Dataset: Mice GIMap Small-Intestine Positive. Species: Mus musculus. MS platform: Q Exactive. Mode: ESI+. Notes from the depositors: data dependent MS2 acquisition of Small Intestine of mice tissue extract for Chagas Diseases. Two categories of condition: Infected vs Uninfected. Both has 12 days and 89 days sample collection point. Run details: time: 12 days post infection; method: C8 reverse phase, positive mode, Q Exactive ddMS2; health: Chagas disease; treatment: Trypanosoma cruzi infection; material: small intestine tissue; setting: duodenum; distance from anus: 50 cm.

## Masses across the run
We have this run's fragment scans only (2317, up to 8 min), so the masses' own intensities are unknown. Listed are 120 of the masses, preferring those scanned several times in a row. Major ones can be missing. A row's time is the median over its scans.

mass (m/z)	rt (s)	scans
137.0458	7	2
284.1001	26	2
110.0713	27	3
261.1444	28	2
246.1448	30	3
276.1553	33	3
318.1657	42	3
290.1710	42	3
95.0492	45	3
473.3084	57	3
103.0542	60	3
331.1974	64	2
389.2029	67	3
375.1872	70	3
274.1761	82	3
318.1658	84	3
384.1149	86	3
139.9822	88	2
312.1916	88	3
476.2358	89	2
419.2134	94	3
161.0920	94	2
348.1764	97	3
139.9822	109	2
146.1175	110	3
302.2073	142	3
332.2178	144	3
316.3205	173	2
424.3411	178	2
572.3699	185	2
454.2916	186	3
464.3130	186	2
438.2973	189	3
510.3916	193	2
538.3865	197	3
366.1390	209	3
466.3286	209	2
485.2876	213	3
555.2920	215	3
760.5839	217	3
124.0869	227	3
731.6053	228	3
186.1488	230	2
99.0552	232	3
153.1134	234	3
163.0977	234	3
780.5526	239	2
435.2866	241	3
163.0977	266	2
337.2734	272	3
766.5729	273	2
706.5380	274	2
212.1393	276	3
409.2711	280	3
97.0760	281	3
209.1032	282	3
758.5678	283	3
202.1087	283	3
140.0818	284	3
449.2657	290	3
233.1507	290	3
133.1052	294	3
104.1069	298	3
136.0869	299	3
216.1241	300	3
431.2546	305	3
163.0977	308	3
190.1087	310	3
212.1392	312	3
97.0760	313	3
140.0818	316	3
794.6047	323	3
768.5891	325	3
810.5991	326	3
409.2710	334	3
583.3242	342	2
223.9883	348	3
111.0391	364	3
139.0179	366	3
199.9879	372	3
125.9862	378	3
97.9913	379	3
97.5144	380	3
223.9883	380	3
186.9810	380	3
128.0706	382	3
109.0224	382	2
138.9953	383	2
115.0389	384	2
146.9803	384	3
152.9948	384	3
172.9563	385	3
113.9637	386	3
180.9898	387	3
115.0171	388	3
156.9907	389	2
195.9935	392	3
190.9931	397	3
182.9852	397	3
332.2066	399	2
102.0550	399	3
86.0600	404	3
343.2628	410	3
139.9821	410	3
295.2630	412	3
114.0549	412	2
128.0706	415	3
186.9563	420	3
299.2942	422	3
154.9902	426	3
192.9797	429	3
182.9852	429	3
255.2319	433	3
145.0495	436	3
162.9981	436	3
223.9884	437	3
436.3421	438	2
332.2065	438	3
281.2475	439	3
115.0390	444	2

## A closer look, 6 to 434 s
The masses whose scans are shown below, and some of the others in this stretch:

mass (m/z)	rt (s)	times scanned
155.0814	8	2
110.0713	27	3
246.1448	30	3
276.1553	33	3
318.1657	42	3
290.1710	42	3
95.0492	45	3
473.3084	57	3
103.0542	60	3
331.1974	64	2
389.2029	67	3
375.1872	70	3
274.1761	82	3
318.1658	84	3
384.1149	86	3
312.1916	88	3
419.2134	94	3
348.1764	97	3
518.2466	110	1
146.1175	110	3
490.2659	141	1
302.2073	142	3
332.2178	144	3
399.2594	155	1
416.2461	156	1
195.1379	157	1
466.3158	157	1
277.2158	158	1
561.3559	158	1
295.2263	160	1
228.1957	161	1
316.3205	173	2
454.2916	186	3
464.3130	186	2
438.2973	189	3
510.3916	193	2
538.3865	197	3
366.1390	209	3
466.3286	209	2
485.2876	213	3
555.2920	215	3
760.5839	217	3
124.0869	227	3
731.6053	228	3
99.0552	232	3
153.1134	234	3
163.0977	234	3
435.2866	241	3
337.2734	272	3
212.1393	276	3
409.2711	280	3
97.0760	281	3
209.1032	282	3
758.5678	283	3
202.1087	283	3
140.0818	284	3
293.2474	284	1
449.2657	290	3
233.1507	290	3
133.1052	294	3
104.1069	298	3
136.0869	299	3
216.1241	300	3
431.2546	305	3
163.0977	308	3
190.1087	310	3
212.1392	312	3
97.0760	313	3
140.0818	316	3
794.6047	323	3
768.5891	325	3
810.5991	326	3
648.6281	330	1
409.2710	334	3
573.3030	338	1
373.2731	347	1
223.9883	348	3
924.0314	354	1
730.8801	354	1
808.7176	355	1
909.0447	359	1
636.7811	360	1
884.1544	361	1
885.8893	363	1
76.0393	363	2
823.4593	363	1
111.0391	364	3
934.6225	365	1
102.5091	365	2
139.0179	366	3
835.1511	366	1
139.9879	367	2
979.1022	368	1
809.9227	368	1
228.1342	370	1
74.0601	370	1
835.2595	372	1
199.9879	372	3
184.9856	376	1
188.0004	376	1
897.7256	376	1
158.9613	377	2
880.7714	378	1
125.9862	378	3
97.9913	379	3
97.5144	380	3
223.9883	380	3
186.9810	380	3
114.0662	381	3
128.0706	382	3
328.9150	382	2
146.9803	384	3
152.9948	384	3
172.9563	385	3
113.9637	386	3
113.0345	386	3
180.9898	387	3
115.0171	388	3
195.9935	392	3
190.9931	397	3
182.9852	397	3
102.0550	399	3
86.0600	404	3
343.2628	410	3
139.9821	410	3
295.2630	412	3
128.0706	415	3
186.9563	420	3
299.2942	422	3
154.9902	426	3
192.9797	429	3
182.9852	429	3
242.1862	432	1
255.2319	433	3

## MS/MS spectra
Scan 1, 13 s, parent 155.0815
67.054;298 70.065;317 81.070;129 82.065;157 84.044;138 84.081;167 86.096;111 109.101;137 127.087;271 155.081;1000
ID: Composition C7H11N2O2+; not identified further.
Assigned peaks:
155.081 C7H11N2O2+ (precursor)
127.087 C6H11N2O+ loss of CO
84.081 C5H10N+ loss of C2HNO2
84.044 C4H6NO+ loss of C3H5NO
82.065 C5H8N+ loss of C2H3NO2
81.070 C6H9+ loss of CH2N2O2
70.065 C4H8N+ loss of C3H3NO2
67.054 C5H7+ loss of C2H4N2O2

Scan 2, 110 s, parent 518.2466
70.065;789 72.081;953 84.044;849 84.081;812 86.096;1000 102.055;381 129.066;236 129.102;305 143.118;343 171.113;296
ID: Best ion formula, uncertain: C21H36N5O10+. A better scan would help confirm this.
Assigned peaks:
171.113 C8H15N2O2+
143.118 C7H15N2O+
129.102 C6H13N2O+
129.066 C5H9N2O2+
102.055 C4H8NO2+
86.096 C5H12N+
84.081 C5H10N+
84.044 C4H6NO+
72.081 C4H10N+
70.065 C4H8N+

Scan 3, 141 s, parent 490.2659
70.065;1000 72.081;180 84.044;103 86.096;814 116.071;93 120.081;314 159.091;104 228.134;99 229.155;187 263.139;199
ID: Best ion formula, uncertain: C24H36N5O6+. This spectrum alone may not be enough to confirm it.
Assigned peaks:
263.139 C14H19N2O3+
229.155 C11H21N2O3+
228.134 C10H18N3O3+
159.091 C10H11N2+
120.081 C8H10N+
116.071 C5H10NO2+
86.096 C5H12N+
84.044 C4H6NO+
72.081 C4H10N+
70.065 C4H8N+
Possible structures for C24H35N5O6 [M+H]+ (probability):
CC(C)C(NC(=O)C(Cc1ccccc1)NC(=O)C1CCCN1)C(=O)NC(CCC(N)=O)C(=O)O (in silico), p=0.12
other, p=0.88

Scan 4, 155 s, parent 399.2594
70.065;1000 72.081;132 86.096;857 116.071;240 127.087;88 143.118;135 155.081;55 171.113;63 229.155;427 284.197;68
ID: Ion C19H35N4O5+, likely [M+H]+ of C19H34N4O5; structure open.
Assigned peaks:
284.197 C14H26N3O3+
229.155 C11H21N2O3+
171.113 C8H15N2O2+
155.081 C7H11N2O2+
143.118 C7H15N2O+
127.087 C6H11N2O+
116.071 C5H10NO2+
86.096 C5H12N+
72.081 C4H10N+
70.065 C4H8N+
Possible structures for C19H34N4O5 [M+H]+ (probability):
CCC(C)C(NC(=O)CN)C(=O)NC(C(=O)N1CCCC1C(=O)O)C(C)CC (in silico), p=0.07
CCC(C)C(NC(=O)CN)C(=O)NC(CC(C)C)C(=O)N1CCCC1C(=O)O (in silico), p=0.06
other, p=0.87

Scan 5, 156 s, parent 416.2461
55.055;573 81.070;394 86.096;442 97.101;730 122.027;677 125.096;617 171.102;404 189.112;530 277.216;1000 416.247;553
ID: Best ion formula, uncertain: C21H38NO5S+.
Assigned peaks:
416.247 C21H38NO5S+ (precursor)
277.216 C18H29O2+
189.112 C9H17O4+
171.102 C9H15O3+
125.096 C8H13O+
122.027 C3H8NO2S+
97.101 C7H13+
86.096 C5H12N+
81.070 C6H9+
55.055 C4H7+
Possible structures for C21H37NO5S [M+H]+ (probability):
CCCCCC=CC(CC(=O)CCCCCCCC(=O)O)SCC(N)C(=O)O (in silico), p=0.15
other, p=0.85

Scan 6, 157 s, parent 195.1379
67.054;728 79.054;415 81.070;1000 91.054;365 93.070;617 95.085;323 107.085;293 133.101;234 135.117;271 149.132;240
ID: The ion is best explained as C12H19O2+.
Assigned peaks:
149.132 C11H17+ loss of CH2O2
135.117 C10H15+ loss of C2H4O2
133.101 C10H13+ loss of C2H6O2
107.085 C8H11+ loss of C4H8O2
95.085 C7H11+
93.070 C7H9+
91.054 C7H7+
81.070 C6H9+
79.054 C6H7+
67.054 C5H7+

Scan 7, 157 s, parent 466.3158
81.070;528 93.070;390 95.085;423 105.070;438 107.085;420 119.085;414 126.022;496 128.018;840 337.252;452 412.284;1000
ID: glycocholic acid, CC(CCC(=O)NCC(=O)O)C1CCC2C3C(O)CC4CC(O)CCC4(C)C3CC(O)C12C or a close isomer (C26H43NO6, [M+H]+). Class: Steroids and steroid derivatives.
Assigned peaks:
412.284 C26H38NO3+ loss of 3 H2O
337.252 C24H33O+
119.085 C9H11+
107.085 C8H11+
105.070 C8H9+
95.085 C7H11+
93.070 C7H9+
81.070 C6H9+
Possible structures for C26H43NO6 [M+H]+ (probability):
glycocholic acid, CC(CCC(=O)NCC(=O)O)C1CCC2C3C(O)CC4CC(O)CCC4(C)C3CC(O)C12C, p=0.12
CC(CCC(=O)NCC(=O)O)C1CCC2C3(O)CCC4CC(O)CCC4(C)C3CC(O)C12C, p=0.05
other, p=0.83

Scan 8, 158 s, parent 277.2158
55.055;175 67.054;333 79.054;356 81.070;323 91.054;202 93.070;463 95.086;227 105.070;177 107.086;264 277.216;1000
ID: Formula only (level 4): ion C18H29O2+; adduct uncertain.
Assigned peaks:
277.216 C18H29O2+ (precursor)
107.086 C8H11+
105.070 C8H9+
95.086 C7H11+
93.070 C7H9+
91.054 C7H7+
81.070 C6H9+
79.054 C6H7+
67.054 C5H7+
55.055 C4H7+

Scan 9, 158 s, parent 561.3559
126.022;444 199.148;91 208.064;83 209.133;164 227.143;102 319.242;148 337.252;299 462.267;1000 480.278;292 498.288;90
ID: Level 3: related to the [M+NH4]+ ion of Taurocholic acid, CC(CCC(=O)NCCS(=O)(=O)O)C1CCC2C3C(O)CC4CC(O)CCC4(C)C3CC(O)C12C, with +C2H4 (+28.0313 Da). That gives C28H49NO7S ([M+NH4]+). The link is tentative.
Assigned peaks:
498.288 C26H44NO6S+
480.278 C26H42NO5S+
462.267 C26H40NO4S+
337.252 C16H37N2O3S+
319.242 C16H35N2O2S+
227.143 C16H19O+
208.064 C7H14NO4S+
199.148 C15H19+
126.022 C2H8NO3S+

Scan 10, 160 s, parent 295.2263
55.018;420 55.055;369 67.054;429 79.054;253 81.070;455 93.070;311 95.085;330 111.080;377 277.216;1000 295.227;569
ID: Composition C18H31O3+; not identified further.
Assigned peaks:
295.227 C18H31O3+ (precursor)
277.216 C18H29O2+ loss of H2O
111.080 C7H11O+
95.085 C7H11+
93.070 C7H9+
81.070 C6H9+
79.054 C6H7+
67.054 C5H7+
55.055 C4H7+
55.018 C3H3O+

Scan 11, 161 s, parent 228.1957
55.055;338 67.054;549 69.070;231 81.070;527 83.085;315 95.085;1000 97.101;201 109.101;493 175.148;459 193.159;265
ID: Best ion formula, uncertain: C13H26NO2+.
Assigned peaks:
193.159 C13H21O+ loss of H2O + NH3
175.148 C13H19+ loss of 2 H2O + NH3
109.101 C8H13+
97.101 C7H13+
95.085 C7H11+
83.085 C6H11+
81.070 C6H9+
69.070 C5H9+
67.054 C5H7+
55.055 C4H7+

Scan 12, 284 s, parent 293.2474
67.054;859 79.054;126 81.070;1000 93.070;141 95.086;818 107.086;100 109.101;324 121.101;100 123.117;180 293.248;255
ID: Composition C19H33O2+; not identified further. Class: Fatty Acyls.
Assigned peaks:
293.248 C19H33O2+ (precursor)
123.117 C9H15+
121.101 C9H13+
109.101 C8H13+
107.086 C8H11+
95.086 C7H11+
93.070 C7H9+
81.070 C6H9+
79.054 C6H7+
67.054 C5H7+

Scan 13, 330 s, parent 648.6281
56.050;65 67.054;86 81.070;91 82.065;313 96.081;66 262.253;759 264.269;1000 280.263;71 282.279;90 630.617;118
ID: Cer 42:2;O2, C42H81NO3, [M+H]+; ceramide by its class-specific fragments. Sum composition; the individual chains are not resolved.
Assigned peaks:
630.617 C42H80NO2+ loss of H2O
282.279 C18H36NO+
280.263 C18H34NO+
264.269 C18H34N+
262.253 C18H32N+
96.081 C6H10N+
82.065 C5H8N+
81.070 C6H9+
67.054 C5H7+
56.050 C3H6N+

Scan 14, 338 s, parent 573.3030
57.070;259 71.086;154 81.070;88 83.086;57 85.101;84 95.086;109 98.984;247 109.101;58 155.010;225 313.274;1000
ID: [M+H]+ of LPI 16:0, C25H49O12P.
Assigned peaks:
313.274 C19H37O3+
155.010 C3H8O5P+
109.101 C8H13+
98.984 H4O4P+
95.086 C7H11+
85.101 C6H13+
83.086 C6H11+
81.070 C6H9+
71.086 C5H11+
57.070 C4H9+

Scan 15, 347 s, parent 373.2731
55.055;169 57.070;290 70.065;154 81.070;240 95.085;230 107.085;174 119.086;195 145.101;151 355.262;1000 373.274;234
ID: Level 4: C24H37O3+.
Assigned peaks:
373.274 C24H37O3+ (precursor)
355.262 C24H35O2+ loss of H2O
145.101 C11H13+
119.086 C9H11+
107.085 C8H11+
95.085 C7H11+
81.070 C6H9+
57.070 C4H9+
55.055 C4H7+

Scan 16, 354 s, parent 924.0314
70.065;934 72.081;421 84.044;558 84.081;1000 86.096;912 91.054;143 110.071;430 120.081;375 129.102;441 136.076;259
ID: Fragments with one fitting formula: 136.076 C8H10NO+, 129.102 C6H13N2O+, 120.081 C8H10N+, 110.071 C5H8N3+, 91.054 C7H7+, 86.096 C5H12N+, 84.081 C5H10N+, 84.044 C4H6NO+, 72.081 C4H10N+, 70.065 C4H8N+. Often a marker: 136.076 (tyrosine immonium), 120.081 (phenylalanine immonium), 110.071 (histidine immonium); isomers are possible.

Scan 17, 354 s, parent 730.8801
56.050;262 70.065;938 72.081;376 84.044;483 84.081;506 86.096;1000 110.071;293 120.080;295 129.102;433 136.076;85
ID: Fragments with one fitting formula: 136.076 C8H10NO+, 129.102 C6H13N2O+, 120.080 C8H10N+, 110.071 C5H8N3+, 86.096 C5H12N+, 84.081 C5H10N+, 84.044 C4H6NO+, 72.081 C4H10N+, 70.065 C4H8N+, 56.050 C3H6N+. Often a marker: 120.080 (phenylalanine immonium), 110.071 (histidine immonium), 84.081 (lysine or pipecolate immonium); isomers are possible.

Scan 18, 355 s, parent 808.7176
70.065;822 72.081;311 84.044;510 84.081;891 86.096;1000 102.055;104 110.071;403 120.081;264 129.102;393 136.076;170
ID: Fragments with one fitting formula: 136.076 C8H10NO+, 129.102 C6H13N2O+, 120.081 C8H10N+, 110.071 C5H8N3+, 102.055 C4H8NO2+, 86.096 C5H12N+, 84.081 C5H10N+, 84.044 C4H6NO+, 72.081 C4H10N+, 70.065 C4H8N+. Often a marker: 136.076 (tyrosine immonium), 120.081 (phenylalanine immonium), 110.071 (histidine immonium); isomers are possible.

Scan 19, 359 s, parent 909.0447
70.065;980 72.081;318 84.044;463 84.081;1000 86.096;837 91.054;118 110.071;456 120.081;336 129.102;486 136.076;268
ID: Fragments with one fitting formula: 136.076 C8H10NO+, 129.102 C6H13N2O+, 120.081 C8H10N+, 110.071 C5H8N3+, 91.054 C7H7+, 86.096 C5H12N+, 84.081 C5H10N+, 84.044 C4H6NO+, 72.081 C4H10N+, 70.065 C4H8N+. Often a marker: 136.076 (tyrosine immonium), 120.081 (phenylalanine immonium), 110.071 (histidine immonium); isomers are possible.

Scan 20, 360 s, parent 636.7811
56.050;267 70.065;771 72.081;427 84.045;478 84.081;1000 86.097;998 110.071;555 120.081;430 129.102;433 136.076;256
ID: Fragments with one fitting formula: 136.076 C8H10NO+, 129.102 C6H13N2O+, 120.081 C8H10N+, 110.071 C5H8N3+, 86.097 C5H12N+, 84.081 C5H10N+, 84.045 C4H6NO+, 72.081 C4H10N+, 70.065 C4H8N+, 56.050 C3H6N+. Often a marker: 136.076 (tyrosine immonium), 120.081 (phenylalanine immonium), 110.071 (histidine immonium); isomers are possible.

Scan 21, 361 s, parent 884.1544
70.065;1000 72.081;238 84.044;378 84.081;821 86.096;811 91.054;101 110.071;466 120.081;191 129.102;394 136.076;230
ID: Fragments with one fitting formula: 136.076 C8H10NO+, 129.102 C6H13N2O+, 120.081 C8H10N+, 110.071 C5H8N3+, 91.054 C7H7+, 86.096 C5H12N+, 84.081 C5H10N+, 84.044 C4H6NO+, 72.081 C4H10N+, 70.065 C4H8N+. Often a marker: 136.076 (tyrosine immonium), 120.081 (phenylalanine immonium), 110.071 (histidine immonium); isomers are possible.

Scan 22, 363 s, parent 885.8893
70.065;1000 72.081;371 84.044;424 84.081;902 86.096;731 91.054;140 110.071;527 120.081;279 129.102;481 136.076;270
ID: Fragments with one fitting formula: 136.076 C8H10NO+, 129.102 C6H13N2O+, 120.081 C8H10N+, 110.071 C5H8N3+, 91.054 C7H7+, 86.096 C5H12N+, 84.081 C5H10N+, 84.044 C4H6NO+, 72.081 C4H10N+, 70.065 C4H8N+. Often a marker: 136.076 (tyrosine immonium), 120.081 (phenylalanine immonium), 110.071 (histidine immonium); isomers are possible.

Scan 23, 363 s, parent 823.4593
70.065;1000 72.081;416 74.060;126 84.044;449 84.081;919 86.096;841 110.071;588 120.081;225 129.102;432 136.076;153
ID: Fragments with one fitting formula: 136.076 C8H10NO+, 129.102 C6H13N2O+, 120.081 C8H10N+, 110.071 C5H8N3+, 86.096 C5H12N+, 84.081 C5H10N+, 84.044 C4H6NO+, 74.060 C3H8NO+, 72.081 C4H10N+, 70.065 C4H8N+. Often a marker: 136.076 (tyrosine immonium), 120.081 (phenylalanine immonium), 110.071 (histidine immonium); isomers are possible.

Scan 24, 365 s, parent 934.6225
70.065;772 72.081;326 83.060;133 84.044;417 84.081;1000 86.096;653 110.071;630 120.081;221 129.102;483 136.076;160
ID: Fragments with one fitting formula: 136.076 C8H10NO+, 129.102 C6H13N2O+, 120.081 C8H10N+, 110.071 C5H8N3+, 86.096 C5H12N+, 84.081 C5H10N+, 84.044 C4H6NO+, 83.060 C4H7N2+, 72.081 C4H10N+, 70.065 C4H8N+. Often a marker: 136.076 (tyrosine immonium), 120.081 (phenylalanine immonium), 110.071 (histidine immonium); isomers are possible.

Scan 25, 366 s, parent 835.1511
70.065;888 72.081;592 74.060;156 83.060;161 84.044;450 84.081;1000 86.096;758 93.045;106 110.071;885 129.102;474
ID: Fragments with one fitting formula: 129.102 C6H13N2O+, 110.071 C5H8N3+, 93.045 C5H5N2+, 86.096 C5H12N+, 84.081 C5H10N+, 84.044 C4H6NO+, 83.060 C4H7N2+, 74.060 C3H8NO+, 72.081 C4H10N+, 70.065 C4H8N+. Often a marker: 110.071 (histidine immonium), 86.096 (leucine or isoleucine immonium), 84.081 (lysine or pipecolate immonium); isomers are possible.

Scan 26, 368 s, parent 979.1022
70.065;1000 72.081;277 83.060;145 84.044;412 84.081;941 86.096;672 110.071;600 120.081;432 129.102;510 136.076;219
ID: Fragments with one fitting formula: 136.076 C8H10NO+, 129.102 C6H13N2O+, 120.081 C8H10N+, 110.071 C5H8N3+, 86.096 C5H12N+, 84.081 C5H10N+, 84.044 C4H6NO+, 83.060 C4H7N2+, 72.081 C4H10N+, 70.065 C4H8N+. Often a marker: 136.076 (tyrosine immonium), 120.081 (phenylalanine immonium), 110.071 (histidine immonium); isomers are possible.

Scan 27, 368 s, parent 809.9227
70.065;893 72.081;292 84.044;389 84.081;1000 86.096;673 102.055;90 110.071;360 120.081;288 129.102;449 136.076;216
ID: Fragments with one fitting formula: 136.076 C8H10NO+, 129.102 C6H13N2O+, 120.081 C8H10N+, 110.071 C5H8N3+, 102.055 C4H8NO2+, 86.096 C5H12N+, 84.081 C5H10N+, 84.044 C4H6NO+, 72.081 C4H10N+, 70.065 C4H8N+. Often a marker: 136.076 (tyrosine immonium), 120.081 (phenylalanine immonium), 110.071 (histidine immonium); isomers are possible.

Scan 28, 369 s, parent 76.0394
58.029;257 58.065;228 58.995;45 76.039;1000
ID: Ion C2H6NO2+, likely [M+H]+ of C2H5NO2; structure open.

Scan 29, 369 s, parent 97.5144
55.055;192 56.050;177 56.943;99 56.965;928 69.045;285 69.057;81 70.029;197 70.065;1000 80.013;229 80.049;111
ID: Unknown.

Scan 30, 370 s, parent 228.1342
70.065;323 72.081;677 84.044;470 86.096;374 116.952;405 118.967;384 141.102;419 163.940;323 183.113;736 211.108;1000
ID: Best ion formula, uncertain: C10H18N3O3+.
Assigned peaks:
211.108 C10H15N2O3+ loss of NH3
183.113 C9H15N2O2+ loss of CH3NO
141.102 C7H13N2O+ loss of C3H5NO2
86.096 C5H12N+
84.044 C4H6NO+
72.081 C4H10N+
70.065 C4H8N+
Possible structures for C10H17N3O3 [M+H]+ (probability):
CC(C)C(NC(=O)C1CCC(=O)N1)C(N)=O, p=0.16
Cordycedipeptide A, CCC(C)C1NC(=O)C(CC(N)=O)NC1=O, p=0.08
CC(C)CC1NC(=O)C(CC(N)=O)NC1=O, p=0.06
other, p=0.70

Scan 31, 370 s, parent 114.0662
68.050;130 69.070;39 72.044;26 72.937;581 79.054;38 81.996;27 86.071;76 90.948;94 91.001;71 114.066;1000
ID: Best ion formula, uncertain: C4H8N3O+. A better scan would help confirm this.

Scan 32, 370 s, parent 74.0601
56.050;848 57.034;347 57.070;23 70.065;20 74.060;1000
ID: Tentatively Aminoacetone, CC(=O)CN (C3H7NO, [M+H]+).
Assigned peaks:
74.060 C3H8NO+ (precursor)
57.034 C3H5O+ loss of NH3
56.050 C3H6N+ loss of H2O
Possible structures for C3H7NO [M+H]+ (probability):
Aminoacetone, CC(=O)CN, p=0.52
other, p=0.48

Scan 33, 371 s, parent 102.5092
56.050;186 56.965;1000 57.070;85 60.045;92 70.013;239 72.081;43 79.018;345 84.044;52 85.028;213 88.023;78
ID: Unassigned.

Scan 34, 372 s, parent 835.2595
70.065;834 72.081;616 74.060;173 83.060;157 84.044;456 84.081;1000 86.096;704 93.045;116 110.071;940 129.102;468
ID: Fragments with one fitting formula: 129.102 C6H13N2O+, 110.071 C5H8N3+, 93.045 C5H5N2+, 86.096 C5H12N+, 84.081 C5H10N+, 84.044 C4H6NO+, 83.060 C4H7N2+, 74.060 C3H8NO+, 72.081 C4H10N+, 70.065 C4H8N+. Often a marker: 110.071 (histidine immonium), 86.096 (leucine or isoleucine immonium), 84.081 (lysine or pipecolate immonium); isomers are possible.

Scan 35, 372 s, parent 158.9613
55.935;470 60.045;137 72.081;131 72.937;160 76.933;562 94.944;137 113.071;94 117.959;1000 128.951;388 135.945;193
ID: Reads as salt cluster ion.

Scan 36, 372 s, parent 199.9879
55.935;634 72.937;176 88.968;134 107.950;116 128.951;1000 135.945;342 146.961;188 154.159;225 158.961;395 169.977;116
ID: Reads as inorganic or metal-containing ion.

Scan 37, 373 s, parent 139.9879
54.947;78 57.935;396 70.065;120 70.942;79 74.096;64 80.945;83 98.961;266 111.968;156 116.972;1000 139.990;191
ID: Reads as inorganic or metal-containing ion. A better scan would help confirm this.

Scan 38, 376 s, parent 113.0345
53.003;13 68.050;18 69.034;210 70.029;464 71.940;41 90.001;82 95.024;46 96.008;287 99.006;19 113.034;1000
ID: [M+H]+ of C4H4N2O2; a weak lead is Uracil, O=c1cc[nH]c(=O)[nH]1 or something close to it. Class: Diazines.
Assigned peaks:
113.034 C4H5N2O2+ (precursor)
96.008 C4H2NO2+ loss of NH3
95.024 C4H3N2O+ loss of H2O
70.029 C3H4NO+ loss of HNCO
Possible structures for C4H4N2O2 [M+H]+ (probability):
Uracil, O=c1cc[nH]c(=O)[nH]1, p=0.41
other, p=0.59

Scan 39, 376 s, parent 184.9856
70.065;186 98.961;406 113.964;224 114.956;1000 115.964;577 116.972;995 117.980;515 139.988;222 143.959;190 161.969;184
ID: Reads as inorganic or metal-containing ion.

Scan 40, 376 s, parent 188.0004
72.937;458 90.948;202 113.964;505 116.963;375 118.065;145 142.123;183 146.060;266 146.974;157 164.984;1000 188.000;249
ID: Reads as inorganic or metal-containing ion.

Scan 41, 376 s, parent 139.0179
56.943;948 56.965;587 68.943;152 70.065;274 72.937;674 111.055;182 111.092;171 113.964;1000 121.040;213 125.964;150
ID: Reads as inorganic or metal-containing ion.

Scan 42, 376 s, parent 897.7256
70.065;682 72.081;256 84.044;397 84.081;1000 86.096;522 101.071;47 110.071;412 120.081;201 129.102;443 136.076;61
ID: Fragments with one fitting formula: 136.076 C8H10NO+, 129.102 C6H13N2O+, 120.081 C8H10N+, 110.071 C5H8N3+, 86.096 C5H12N+, 84.081 C5H10N+, 84.044 C4H6NO+, 72.081 C4H10N+, 70.065 C4H8N+. Often a marker: 120.081 (phenylalanine immonium), 110.071 (histidine immonium), 86.096 (leucine or isoleucine immonium); isomers are possible.

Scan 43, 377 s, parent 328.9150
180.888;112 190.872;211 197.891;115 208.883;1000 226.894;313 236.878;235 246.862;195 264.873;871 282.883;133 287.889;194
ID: Reads as inorganic or metal-containing ion.

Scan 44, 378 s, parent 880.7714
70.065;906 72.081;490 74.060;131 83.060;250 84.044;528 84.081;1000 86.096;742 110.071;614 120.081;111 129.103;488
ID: Fragments with one fitting formula: 129.103 C6H13N2O+, 120.081 C8H10N+, 110.071 C5H8N3+, 86.096 C5H12N+, 84.081 C5H10N+, 84.044 C4H6NO+, 83.060 C4H7N2+, 74.060 C3H8NO+, 72.081 C4H10N+, 70.065 C4H8N+. Often a marker: 110.071 (histidine immonium), 86.096 (leucine or isoleucine immonium), 84.081 (lysine or pipecolate immonium); isomers are possible.

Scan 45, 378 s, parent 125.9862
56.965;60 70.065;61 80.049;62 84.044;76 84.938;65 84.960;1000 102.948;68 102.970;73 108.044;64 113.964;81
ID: Reads as calcium adduct ion (CaC3H4NO2+).

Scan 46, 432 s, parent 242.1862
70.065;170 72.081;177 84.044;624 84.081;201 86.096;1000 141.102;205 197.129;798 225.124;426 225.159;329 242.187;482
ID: Composition C12H24N3O2+; not identified further. Class: Carboximidic acids and derivatives.
Assigned peaks:
242.187 C12H24N3O2+ (precursor)
225.159 C12H21N2O2+ loss of NH3
197.129 C10H17N2O2+ loss of C2H7N
141.102 C7H13N2O+
86.096 C5H12N+
84.081 C5H10N+
84.044 C4H6NO+
72.081 C4H10N+
70.065 C4H8N+
Possible structures for C12H23N3O2 [M+H]+ (probability):
3-(4-aminobutyl)-6-(2-methylpropyl)piperazine-2,5-dione, CC(C)CC1NC(=O)C(CCCCN)NC1=O, p=0.24
3-(4-aminobutyl)-6-[(2S)-butan-2-yl]piperazine-2,5-dione, CCC(C)C1NC(=O)C(CCCCN)NC1=O (in silico), p=0.04
other, p=0.72

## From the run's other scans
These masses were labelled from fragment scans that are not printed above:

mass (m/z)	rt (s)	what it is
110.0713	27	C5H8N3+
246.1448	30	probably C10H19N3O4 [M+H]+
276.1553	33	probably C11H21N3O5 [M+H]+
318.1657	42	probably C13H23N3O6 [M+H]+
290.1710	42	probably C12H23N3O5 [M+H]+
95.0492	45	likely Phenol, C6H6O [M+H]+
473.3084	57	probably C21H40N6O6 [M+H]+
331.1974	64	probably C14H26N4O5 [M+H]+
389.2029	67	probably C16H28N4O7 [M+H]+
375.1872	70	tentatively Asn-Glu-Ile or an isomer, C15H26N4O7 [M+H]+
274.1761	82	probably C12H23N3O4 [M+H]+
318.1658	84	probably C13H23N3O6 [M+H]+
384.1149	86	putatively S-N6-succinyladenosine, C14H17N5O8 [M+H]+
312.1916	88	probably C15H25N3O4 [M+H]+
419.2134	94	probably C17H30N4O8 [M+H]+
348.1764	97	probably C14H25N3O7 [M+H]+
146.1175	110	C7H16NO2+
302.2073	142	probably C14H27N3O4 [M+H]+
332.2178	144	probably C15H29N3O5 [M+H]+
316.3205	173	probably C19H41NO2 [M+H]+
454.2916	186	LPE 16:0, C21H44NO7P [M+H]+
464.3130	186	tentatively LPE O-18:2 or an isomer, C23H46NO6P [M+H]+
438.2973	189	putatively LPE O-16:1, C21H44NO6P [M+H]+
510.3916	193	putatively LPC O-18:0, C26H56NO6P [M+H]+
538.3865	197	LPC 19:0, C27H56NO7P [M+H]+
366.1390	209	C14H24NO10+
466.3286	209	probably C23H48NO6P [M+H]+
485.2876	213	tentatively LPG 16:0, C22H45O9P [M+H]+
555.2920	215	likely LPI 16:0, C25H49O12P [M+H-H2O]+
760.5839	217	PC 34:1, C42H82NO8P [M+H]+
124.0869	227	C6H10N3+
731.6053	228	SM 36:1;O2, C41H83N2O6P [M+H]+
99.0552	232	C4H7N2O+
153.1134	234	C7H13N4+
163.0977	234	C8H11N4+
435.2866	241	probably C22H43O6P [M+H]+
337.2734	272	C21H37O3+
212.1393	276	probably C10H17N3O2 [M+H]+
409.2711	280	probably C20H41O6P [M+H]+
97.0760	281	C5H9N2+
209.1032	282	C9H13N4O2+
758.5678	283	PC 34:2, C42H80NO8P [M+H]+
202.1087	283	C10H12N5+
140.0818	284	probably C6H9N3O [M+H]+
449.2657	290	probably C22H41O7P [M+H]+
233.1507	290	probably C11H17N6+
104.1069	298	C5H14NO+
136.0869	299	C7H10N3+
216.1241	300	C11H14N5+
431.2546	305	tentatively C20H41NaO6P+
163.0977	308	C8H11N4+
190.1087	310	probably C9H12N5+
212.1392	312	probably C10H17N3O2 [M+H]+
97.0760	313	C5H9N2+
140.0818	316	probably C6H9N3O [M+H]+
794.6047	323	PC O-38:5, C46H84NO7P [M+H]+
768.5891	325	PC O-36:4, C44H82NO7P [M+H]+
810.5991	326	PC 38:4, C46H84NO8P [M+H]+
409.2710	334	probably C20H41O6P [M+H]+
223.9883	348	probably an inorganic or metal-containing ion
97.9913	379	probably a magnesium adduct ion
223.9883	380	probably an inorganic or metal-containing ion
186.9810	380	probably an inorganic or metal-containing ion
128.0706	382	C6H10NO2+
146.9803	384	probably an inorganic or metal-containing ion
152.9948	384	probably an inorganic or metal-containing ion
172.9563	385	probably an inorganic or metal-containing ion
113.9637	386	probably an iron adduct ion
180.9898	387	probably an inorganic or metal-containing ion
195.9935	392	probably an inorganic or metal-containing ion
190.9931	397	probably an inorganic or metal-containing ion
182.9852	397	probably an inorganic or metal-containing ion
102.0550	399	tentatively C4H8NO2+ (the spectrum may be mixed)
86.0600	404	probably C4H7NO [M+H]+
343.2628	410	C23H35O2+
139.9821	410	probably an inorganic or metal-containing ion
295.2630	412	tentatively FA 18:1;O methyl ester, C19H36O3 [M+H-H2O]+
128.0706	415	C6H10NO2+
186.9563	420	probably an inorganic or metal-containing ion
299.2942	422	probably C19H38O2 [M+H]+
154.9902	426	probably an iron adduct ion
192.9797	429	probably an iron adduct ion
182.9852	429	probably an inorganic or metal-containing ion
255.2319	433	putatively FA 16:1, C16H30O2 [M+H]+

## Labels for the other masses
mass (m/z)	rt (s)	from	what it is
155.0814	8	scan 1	C7H11N2O2+
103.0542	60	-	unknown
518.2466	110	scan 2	tentatively C21H36N5O10+
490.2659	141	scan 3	tentatively C24H36N5O6+
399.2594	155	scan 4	probably C19H34N4O5 [M+H]+
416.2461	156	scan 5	tentatively C21H38NO5S+
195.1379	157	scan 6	C12H19O2+
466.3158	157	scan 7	glycocholic acid or an isomer, C26H43NO6 [M+H]+
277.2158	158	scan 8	C18H29O2+
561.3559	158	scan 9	probably C28H49NO7S [M+NH4]+
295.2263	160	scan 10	C18H31O3+
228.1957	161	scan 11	tentatively C13H26NO2+
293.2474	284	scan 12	C19H33O2+
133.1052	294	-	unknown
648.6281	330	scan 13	Cer 42:2;O2, C42H81NO3 [M+H]+
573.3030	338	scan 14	LPI 16:0, C25H49O12P [M+H]+
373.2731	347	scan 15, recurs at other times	C24H37O3+ (perhaps background, or a peak's tail)
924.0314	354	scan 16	unknown
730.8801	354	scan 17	unknown
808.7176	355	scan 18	unknown
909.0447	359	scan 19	unknown
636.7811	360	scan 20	unknown
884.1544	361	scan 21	unknown
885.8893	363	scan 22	unknown
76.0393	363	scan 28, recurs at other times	probably C2H5NO2 [M+H]+ (perhaps background, or a peak's tail)
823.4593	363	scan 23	unknown
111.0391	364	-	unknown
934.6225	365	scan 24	unknown
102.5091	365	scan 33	unknown
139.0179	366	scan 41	probably an inorganic or metal-containing ion
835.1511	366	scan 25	unknown
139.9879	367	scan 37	probably an inorganic or metal-containing ion
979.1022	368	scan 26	unknown
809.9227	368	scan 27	unknown
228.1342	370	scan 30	tentatively C10H18N3O3+
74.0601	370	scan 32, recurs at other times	tentatively Aminoacetone, C3H7NO [M+H]+ (perhaps background, or a peak's tail)
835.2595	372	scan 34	unknown
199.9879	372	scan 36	probably an inorganic or metal-containing ion
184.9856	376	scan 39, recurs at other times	probably an inorganic or metal-containing ion (perhaps background, or a peak's tail)
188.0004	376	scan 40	probably an inorganic or metal-containing ion
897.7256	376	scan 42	unknown
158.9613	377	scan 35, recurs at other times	probably a salt cluster ion (perhaps background, or a peak's tail)
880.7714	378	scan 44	unknown
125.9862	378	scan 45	probably a calcium adduct ion
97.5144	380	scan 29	unknown
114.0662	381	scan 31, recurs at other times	tentatively C4H8N3O+ (perhaps background, or a peak's tail)
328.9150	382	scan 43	probably an inorganic or metal-containing ion
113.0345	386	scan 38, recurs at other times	tentatively Uracil or an isomer, C4H4N2O2 [M+H]+ (perhaps background, or a peak's tail)
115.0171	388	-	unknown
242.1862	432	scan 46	C12H24N3O2+